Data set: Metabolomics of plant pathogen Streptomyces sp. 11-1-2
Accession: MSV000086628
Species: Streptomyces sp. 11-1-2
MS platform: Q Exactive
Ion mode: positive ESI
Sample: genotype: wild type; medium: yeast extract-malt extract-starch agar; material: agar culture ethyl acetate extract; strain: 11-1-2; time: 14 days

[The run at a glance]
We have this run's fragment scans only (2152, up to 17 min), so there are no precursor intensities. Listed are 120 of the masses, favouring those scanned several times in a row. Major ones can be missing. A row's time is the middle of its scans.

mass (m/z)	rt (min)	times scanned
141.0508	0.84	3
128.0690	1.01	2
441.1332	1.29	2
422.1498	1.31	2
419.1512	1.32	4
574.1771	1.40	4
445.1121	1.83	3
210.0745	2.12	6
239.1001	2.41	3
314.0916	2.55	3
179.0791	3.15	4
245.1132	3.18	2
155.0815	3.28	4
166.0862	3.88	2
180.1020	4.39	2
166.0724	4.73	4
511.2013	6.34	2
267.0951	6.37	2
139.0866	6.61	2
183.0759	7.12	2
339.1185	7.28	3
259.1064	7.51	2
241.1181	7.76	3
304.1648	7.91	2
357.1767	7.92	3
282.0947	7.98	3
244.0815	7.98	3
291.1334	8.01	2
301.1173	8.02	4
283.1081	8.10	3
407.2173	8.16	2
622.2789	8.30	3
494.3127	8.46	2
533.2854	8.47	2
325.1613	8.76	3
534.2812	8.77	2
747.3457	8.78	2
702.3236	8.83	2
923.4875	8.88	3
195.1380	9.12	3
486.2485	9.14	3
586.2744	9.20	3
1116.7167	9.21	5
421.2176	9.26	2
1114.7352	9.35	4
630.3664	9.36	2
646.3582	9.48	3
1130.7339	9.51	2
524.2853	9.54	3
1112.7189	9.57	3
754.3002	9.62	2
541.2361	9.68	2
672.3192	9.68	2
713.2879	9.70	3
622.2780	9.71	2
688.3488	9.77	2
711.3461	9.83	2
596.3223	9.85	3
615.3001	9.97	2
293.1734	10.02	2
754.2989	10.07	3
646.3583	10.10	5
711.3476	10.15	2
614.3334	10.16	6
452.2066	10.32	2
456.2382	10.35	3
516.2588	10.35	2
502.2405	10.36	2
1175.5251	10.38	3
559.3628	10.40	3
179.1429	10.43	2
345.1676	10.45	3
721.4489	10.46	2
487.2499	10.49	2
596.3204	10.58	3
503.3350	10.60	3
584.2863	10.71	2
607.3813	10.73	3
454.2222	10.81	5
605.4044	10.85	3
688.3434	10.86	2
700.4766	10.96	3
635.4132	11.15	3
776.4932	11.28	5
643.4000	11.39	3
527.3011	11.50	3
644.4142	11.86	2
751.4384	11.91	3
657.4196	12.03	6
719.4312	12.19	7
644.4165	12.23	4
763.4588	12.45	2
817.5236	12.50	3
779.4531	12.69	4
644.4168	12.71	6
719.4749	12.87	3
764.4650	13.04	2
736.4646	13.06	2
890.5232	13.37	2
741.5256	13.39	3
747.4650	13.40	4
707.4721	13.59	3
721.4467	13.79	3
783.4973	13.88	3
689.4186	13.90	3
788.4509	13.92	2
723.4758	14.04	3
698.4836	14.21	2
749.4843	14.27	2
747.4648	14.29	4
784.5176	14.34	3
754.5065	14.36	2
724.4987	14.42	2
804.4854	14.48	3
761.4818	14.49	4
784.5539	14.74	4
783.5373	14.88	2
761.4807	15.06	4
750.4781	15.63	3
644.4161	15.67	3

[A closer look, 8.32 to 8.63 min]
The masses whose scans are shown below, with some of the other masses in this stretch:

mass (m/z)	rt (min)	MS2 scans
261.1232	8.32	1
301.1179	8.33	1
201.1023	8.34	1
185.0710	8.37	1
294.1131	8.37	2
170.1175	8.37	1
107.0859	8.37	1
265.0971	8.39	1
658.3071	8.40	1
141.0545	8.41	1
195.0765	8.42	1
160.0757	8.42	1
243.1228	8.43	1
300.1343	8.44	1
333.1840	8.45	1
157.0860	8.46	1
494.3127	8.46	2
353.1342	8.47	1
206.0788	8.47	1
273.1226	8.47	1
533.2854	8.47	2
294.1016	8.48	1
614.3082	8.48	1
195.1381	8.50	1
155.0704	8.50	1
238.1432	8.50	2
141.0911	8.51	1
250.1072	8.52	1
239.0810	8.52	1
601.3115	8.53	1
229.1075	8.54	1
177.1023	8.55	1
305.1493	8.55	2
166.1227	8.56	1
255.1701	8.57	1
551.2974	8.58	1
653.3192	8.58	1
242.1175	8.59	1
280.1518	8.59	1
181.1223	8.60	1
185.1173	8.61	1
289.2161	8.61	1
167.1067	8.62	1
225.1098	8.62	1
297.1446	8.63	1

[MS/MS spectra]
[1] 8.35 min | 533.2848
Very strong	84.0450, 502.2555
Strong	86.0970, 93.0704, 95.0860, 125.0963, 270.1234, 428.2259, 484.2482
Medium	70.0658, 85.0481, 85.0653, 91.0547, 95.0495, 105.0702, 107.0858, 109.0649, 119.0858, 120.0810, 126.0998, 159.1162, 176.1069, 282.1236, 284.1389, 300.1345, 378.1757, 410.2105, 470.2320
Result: Low-mass fragments fit 125.0963 C8H13O+, 120.0810 C8H10N+, 119.0858 C9H11+, 109.0649 C7H9O+, 107.0858 C8H11+, 105.0702 C8H9+, 95.0860 C7H11+, 95.0495 C6H7O+, 93.0704 C7H9+, 91.0547 C7H7+, 86.0970 C5H12N+, 85.0653 C5H9O+. Possible markers: 86.0970 (leucine or isoleucine immonium). Formula: undetermined. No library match.

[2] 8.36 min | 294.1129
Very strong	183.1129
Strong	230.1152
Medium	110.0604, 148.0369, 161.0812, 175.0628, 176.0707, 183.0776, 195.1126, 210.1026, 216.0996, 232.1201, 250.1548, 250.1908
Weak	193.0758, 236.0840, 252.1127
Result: Low-mass fragments fit 161.0812 C7H13O4+, 110.0604 C6H8NO+. Formula: undetermined. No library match.

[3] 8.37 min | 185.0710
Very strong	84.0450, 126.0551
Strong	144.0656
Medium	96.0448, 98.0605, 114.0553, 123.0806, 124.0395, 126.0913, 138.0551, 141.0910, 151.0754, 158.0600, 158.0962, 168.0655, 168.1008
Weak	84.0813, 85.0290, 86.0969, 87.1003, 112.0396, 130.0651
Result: Low-mass fragments fit 96.0448 C5H6NO+, 84.0450 C4H6NO+. Possible markers: 84.0450 (glutamate or glutamine fragment). Formula: undetermined. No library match.

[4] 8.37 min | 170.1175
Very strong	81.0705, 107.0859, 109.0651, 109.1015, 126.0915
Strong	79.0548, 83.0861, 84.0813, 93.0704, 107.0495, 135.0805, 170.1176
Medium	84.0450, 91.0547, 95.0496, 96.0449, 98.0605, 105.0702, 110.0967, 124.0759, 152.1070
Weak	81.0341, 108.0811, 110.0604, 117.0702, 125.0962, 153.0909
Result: Ion formula C9H16NO2+; adduct and structure open.
Peaks:
  170.1176 = precursor
  152.1070 = C9H14NO+
  135.0805 = C9H11O+
  126.0915 = C7H12NO+
  124.0759 = C7H10NO+
  110.0967 = C7H12N+
  109.1015 = C8H13+
  109.0651 = C7H9O+
  107.0859 = C8H11+
  107.0495 = C7H7O+
  105.0702 = C8H9+
  98.0605 = C5H8NO+
  96.0449 = C5H6NO+
  95.0496 = C6H7O+
  93.0704 = C7H9+
  91.0547 = C7H7+
  84.0813 = C5H10N+
  84.0450 = C4H6NO+
  83.0861 = C6H11+
  81.0705 = C6H9+
  79.0548 = C6H7+

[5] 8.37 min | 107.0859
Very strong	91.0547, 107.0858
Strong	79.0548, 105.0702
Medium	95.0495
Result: Ion formula C8H11+; adduct and structure open.
Peaks:
  107.0858 = precursor
  91.0547 = C7H7+
  79.0548 = C6H7+
Chance of each structure for C8H12O [M+H-H2O]+:
  2,5-dimethylcyclohexa-2,4-dien-1-ol, CC1=CC=C(C)C(O)C1 0.07
  1,5-dimethylcyclohexa-2,4-dien-1-ol, CC1=CC=CC(C)(O)C1 0.06
  1,4-dimethylcyclohexa-2,4-dien-1-ol, CC1=CCC(C)(O)C=C1 0.05
  not listed 0.82

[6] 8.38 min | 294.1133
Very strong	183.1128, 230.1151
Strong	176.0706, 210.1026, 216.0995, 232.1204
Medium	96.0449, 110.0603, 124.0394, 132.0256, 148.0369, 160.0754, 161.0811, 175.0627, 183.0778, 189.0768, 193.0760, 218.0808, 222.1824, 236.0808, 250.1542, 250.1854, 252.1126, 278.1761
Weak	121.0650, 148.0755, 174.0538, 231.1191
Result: Low-mass fragments fit 161.0811 C7H13O4+, 124.0394 C6H6NO2+, 110.0603 C6H8NO+. Formula: undetermined. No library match.

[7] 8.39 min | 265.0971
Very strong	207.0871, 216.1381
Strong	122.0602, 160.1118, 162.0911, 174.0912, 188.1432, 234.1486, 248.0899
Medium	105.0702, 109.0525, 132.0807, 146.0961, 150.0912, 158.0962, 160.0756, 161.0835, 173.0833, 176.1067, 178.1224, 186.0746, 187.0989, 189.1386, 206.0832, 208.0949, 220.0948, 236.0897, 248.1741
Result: Ion formula C16H13N2O2+; adduct and structure open. This scan alone may not settle the call. Some main peaks are unassigned, so the spectrum may be mixed.

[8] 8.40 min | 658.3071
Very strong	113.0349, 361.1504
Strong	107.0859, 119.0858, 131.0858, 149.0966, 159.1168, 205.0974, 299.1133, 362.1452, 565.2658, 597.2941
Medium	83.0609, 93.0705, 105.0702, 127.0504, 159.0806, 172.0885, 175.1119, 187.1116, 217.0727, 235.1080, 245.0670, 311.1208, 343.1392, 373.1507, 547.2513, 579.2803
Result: Low-mass fragments fit 159.1168 C12H15+, 149.0966 C10H13O+, 131.0858 C10H11+, 127.0504 C5H7N2O2+, 119.0858 C9H11+, 113.0349 C4H5N2O2+, 107.0859 C8H11+, 105.0702 C8H9+, 93.0705 C7H9+, 83.0609 C4H7N2+. Formula: undetermined. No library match.

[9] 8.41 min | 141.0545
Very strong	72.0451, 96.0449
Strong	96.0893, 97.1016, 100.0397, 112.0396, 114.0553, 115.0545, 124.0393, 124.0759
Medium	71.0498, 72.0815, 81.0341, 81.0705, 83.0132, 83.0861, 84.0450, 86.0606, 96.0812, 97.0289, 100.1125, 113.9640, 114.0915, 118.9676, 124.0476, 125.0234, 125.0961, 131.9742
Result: Likely formula C7H8O3 ([M+H]+, ion C7H9O3+). Some main peaks are unassigned, so the spectrum may be mixed.

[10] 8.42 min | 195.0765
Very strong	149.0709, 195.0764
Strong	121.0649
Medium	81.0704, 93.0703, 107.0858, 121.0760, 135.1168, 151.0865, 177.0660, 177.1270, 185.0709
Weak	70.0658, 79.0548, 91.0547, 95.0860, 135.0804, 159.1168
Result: Likely formula C9H10N2O3 ([M+H]+, ion C9H11N2O3+).
Peaks:
  195.0764 = precursor
  177.0660 = C9H9N2O2+
  151.0865 = C8H11N2O+
  149.0709 = C8H9N2O+
  121.0760 = C7H9N2+
  121.0649 = C8H9O+
  107.0858 = C8H11+
  93.0703 = C7H9+
  81.0704 = C6H9+

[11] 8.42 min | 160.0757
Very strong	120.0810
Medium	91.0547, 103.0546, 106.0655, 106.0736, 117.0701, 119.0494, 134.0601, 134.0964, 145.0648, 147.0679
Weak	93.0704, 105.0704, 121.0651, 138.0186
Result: Ion formula C10H10NO+; adduct and structure open.
Peaks:
  134.0601 = C8H8NO+
  119.0494 = C8H7O+
  117.0701 = C9H9+
  106.0655 = C7H8N+
  103.0546 = C8H7+
  91.0547 = C7H7+

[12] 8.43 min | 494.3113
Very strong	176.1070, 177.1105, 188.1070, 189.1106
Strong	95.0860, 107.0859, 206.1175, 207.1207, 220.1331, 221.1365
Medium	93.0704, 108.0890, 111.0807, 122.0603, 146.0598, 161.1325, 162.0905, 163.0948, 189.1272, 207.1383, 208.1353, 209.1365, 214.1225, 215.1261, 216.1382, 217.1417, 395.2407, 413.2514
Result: Low-mass fragments fit 161.1325 C12H17+, 122.0603 C7H8NO+, 111.0807 C7H11O+, 107.0859 C8H11+, 95.0860 C7H11+, 93.0704 C7H9+. Formula: undetermined. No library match.

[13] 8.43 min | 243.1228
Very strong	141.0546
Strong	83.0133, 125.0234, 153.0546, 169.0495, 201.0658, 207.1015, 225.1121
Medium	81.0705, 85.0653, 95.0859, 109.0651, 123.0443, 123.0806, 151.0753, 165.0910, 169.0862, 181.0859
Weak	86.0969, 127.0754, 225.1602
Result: Likely formula C12H18O5 ([M+H]+, ion C12H19O5+).
Peaks:
  225.1121 = C12H17O4+
  207.1015 = C12H15O3+
  181.0859 = C10H13O3+
  169.0862 = C9H13O3+
  169.0495 = C8H9O4+
  165.0910 = C10H13O2+
  153.0546 = C8H9O3+
  151.0753 = C9H11O2+
  141.0546 = C7H9O3+
  125.0234 = C6H5O3+
  123.0806 = C8H11O+
  123.0443 = C7H7O2+
  109.0651 = C7H9O+
  95.0859 = C7H11+
  85.0653 = C5H9O+
  83.0133 = C4H3O2+
  81.0705 = C6H9+
Chance of each structure for C12H18O5 [M+H]+:
  Cc1c(O)cc(CC(O)C(C)C(C)O)oc1=O (in silico) 0.18
  not listed 0.82

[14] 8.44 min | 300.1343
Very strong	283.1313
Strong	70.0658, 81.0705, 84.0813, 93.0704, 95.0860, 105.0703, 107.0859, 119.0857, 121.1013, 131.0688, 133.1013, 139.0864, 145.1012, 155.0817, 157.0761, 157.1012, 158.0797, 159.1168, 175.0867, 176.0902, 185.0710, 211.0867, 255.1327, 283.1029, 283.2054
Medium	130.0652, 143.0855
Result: Low-mass fragments fit 159.1168 C12H15+, 157.1012 C12H13+, 157.0761 C10H9N2+, 155.0817 C7H11N2O2+, 145.1012 C11H13+, 143.0855 C11H11+, 139.0864 C7H11N2O+, 133.1013 C10H13+, 130.0652 C9H8N+, 121.1013 C9H13+, 119.0857 C9H11+, 107.0859 C8H11+, 105.0703 C8H9+, 95.0860 C7H11+, 93.0704 C7H9+, 84.0813 C5H10N+, 81.0705 C6H9+. Possible markers: 84.0813 (lysine or pipecolate immonium). Formula: undetermined. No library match.

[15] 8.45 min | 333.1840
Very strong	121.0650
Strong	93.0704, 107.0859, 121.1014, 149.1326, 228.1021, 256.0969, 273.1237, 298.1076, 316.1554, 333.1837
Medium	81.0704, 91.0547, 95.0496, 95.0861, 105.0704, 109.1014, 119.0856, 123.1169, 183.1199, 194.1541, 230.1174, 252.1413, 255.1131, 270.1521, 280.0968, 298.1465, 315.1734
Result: Likely formula C15H28N2O4S ([M+H]+, ion C15H29N2O4S+). This scan alone may not settle the call.
Peaks:
  333.1837 = precursor
  315.1734 = C15H27N2O3S+
  270.1521 = C14H24NO2S+
  252.1413 = C14H22NOS+
  194.1541 = C12H20NO+
  183.1199 = C11H19S+
  149.1326 = C11H17+
  123.1169 = C9H15+
  121.1014 = C9H13+
  121.0650 = C8H9O+
  119.0856 = C9H11+
  109.1014 = C8H13+
  107.0859 = C8H11+
  105.0704 = C8H9+
  95.0861 = C7H11+
  95.0496 = C6H7O+
  93.0704 = C7H9+
  91.0547 = C7H7+
  81.0704 = C6H9+

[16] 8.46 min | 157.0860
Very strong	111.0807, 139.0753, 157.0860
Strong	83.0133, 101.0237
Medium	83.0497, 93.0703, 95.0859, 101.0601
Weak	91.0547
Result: Ion formula C8H13O3+; adduct and structure open.
Peaks:
  157.0860 = precursor
  139.0753 = C8H11O2+
  111.0807 = C7H11O+
  101.0601 = C5H9O2+
  101.0237 = C4H5O3+
  95.0859 = C7H11+
  93.0703 = C7H9+
  83.0497 = C5H7O+
  83.0133 = C4H3O2+

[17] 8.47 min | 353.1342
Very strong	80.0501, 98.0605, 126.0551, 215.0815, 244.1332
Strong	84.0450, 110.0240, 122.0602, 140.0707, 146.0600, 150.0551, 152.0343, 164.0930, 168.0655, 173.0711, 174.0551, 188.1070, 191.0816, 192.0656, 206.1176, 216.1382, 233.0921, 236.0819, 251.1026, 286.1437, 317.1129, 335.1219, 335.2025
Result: Tentative composition C16H21N2O7+.
Peaks:
  317.1129 = C16H17N2O5+
  251.1026 = C12H15N2O4+
  244.1332 = C15H18NO2+
  233.0921 = C12H13N2O3+
  216.1382 = C14H18NO+
  215.0815 = C12H11N2O2+
  206.1176 = C12H16NO2+
  192.0656 = C10H10NO3+
  191.0816 = C10H11N2O2+
  188.1070 = C12H14NO+
  174.0551 = C10H8NO2+
  173.0711 = C10H9N2O+
  168.0655 = C8H10NO3+
  164.0930 = C6H14NO4+
  152.0343 = C7H6NO3+
  150.0551 = C8H8NO2+
  146.0600 = C9H8NO+
  140.0707 = C7H10NO2+
  126.0551 = C6H8NO2+
  122.0602 = C7H8NO+
  110.0240 = C5H4NO2+
  98.0605 = C5H8NO+
  84.0450 = C4H6NO+
  80.0501 = C5H6N+

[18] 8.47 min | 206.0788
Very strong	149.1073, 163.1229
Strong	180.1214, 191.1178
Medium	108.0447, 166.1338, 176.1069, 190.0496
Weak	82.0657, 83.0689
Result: Tentative composition C9H13NNaO3+. This ion alone may not settle the call. Some main peaks are unassigned, so the spectrum may be mixed.

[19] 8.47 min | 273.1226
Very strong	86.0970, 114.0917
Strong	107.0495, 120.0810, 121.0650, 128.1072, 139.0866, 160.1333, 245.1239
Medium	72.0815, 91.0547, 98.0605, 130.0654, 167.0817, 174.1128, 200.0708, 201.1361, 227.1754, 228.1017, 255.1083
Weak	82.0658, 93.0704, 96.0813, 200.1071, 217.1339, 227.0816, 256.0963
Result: Tentative formulas, best first: C15H17N2O3+ 0.88. The first would be C15H16N2O3 as [M+H]+. If C15H17N2O3+: assigned product ions: 228.1017 C14H14NO2+, 200.0708 C12H10NO2+, 167.0817 C8H11N2O2+, 139.0866 C7H11N2O+, 130.0654 C9H8N+, 121.0650 C8H9O+, 120.0810 C8H10N+, 114.0917 C6H12NO+, 107.0495 C7H7O+, 98.0605 C5H8NO+, 91.0547 C7H7+, 86.0970 C5H12N+, 72.0815 C4H10N+. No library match.

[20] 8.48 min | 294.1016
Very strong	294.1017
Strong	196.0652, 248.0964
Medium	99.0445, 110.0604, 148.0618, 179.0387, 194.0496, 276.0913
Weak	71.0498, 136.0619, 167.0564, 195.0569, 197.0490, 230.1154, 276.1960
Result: Neutral losses: H2O to 276.0913, CH2O2 to 248.0964. Low-mass fragments fit 148.0618 C6H6N5+, 110.0604 C6H8NO+, 99.0445 C5H7O2+. Tentative formulas, best first: C12H16N5O2S+ 0.19. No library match.

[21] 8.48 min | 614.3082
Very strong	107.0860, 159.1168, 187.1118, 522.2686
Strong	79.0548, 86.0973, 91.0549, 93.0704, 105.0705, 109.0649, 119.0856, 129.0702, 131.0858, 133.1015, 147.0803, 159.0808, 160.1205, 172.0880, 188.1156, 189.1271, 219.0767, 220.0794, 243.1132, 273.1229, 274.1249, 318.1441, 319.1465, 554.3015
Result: Low-mass fragments fit 159.1168 C12H15+, 147.0803 C10H11O+, 133.1015 C10H13+, 131.0858 C10H11+, 129.0702 C10H9+, 119.0856 C9H11+, 109.0649 C7H9O+, 107.0860 C8H11+, 105.0705 C8H9+, 93.0704 C7H9+, 79.0548 C6H7+. Formula: undetermined. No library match.

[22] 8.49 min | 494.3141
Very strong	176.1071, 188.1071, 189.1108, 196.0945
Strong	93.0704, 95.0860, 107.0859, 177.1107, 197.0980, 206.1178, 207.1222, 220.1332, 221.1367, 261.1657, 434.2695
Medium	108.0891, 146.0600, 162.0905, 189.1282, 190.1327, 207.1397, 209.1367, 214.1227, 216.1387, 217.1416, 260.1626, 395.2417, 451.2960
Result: Low-mass fragments fit 146.0600 C9H8NO+, 107.0859 C8H11+, 95.0860 C7H11+, 93.0704 C7H9+. Formula: undetermined. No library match.

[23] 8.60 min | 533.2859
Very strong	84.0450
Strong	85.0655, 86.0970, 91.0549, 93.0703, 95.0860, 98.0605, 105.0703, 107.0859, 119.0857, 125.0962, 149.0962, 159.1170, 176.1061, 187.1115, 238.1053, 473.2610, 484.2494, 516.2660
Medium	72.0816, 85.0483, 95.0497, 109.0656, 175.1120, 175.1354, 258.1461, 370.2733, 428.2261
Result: Low-mass fragments fit 159.1170 C12H15+, 149.0962 C10H13O+, 125.0962 C8H13O+, 119.0857 C9H11+, 107.0859 C8H11+, 105.0703 C8H9+, 98.0605 C5H8NO+, 95.0860 C7H11+, 95.0497 C6H7O+, 93.0703 C7H9+, 86.0970 C5H12N+, 84.0450 C4H6NO+. Possible markers: 86.0970 (leucine or isoleucine immonium), 84.0450 (glutamate or glutamine fragment). Formula: undetermined. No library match.

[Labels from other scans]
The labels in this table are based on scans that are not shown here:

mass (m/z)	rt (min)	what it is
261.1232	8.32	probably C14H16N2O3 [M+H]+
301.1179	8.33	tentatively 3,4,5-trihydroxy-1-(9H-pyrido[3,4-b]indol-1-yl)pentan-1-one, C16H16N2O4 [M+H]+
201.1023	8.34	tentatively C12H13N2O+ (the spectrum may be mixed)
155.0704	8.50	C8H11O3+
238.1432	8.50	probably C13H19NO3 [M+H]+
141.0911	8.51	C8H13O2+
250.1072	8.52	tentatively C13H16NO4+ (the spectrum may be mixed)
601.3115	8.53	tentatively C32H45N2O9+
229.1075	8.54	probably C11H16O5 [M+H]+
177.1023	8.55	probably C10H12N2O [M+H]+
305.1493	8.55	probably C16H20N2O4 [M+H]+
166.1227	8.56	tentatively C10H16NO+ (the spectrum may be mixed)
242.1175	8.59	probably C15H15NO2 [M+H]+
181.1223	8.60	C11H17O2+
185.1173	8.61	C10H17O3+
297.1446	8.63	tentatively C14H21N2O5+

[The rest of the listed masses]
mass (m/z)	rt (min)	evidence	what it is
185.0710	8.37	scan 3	unknown
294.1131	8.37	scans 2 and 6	unknown
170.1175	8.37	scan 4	C9H16NO2+
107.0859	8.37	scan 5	C8H11+
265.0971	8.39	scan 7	probably C16H13N2O2+ (the spectrum may be mixed)
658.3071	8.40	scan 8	unknown
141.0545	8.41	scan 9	probably C7H8O3 [M+H]+ (the spectrum may be mixed)
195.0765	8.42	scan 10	probably C9H10N2O3 [M+H]+
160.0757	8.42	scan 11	C10H10NO+
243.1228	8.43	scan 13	probably C12H18O5 [M+H]+
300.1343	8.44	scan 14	unknown
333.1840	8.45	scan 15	probably C15H28N2O4S [M+H]+
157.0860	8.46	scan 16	C8H13O3+
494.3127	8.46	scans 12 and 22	unknown
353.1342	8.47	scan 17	tentatively C16H21N2O7+
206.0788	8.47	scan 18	tentatively C9H13NNaO3+ (the spectrum may be mixed)
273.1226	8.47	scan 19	unknown
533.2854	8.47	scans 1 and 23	unknown
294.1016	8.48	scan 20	unknown
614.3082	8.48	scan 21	unknown
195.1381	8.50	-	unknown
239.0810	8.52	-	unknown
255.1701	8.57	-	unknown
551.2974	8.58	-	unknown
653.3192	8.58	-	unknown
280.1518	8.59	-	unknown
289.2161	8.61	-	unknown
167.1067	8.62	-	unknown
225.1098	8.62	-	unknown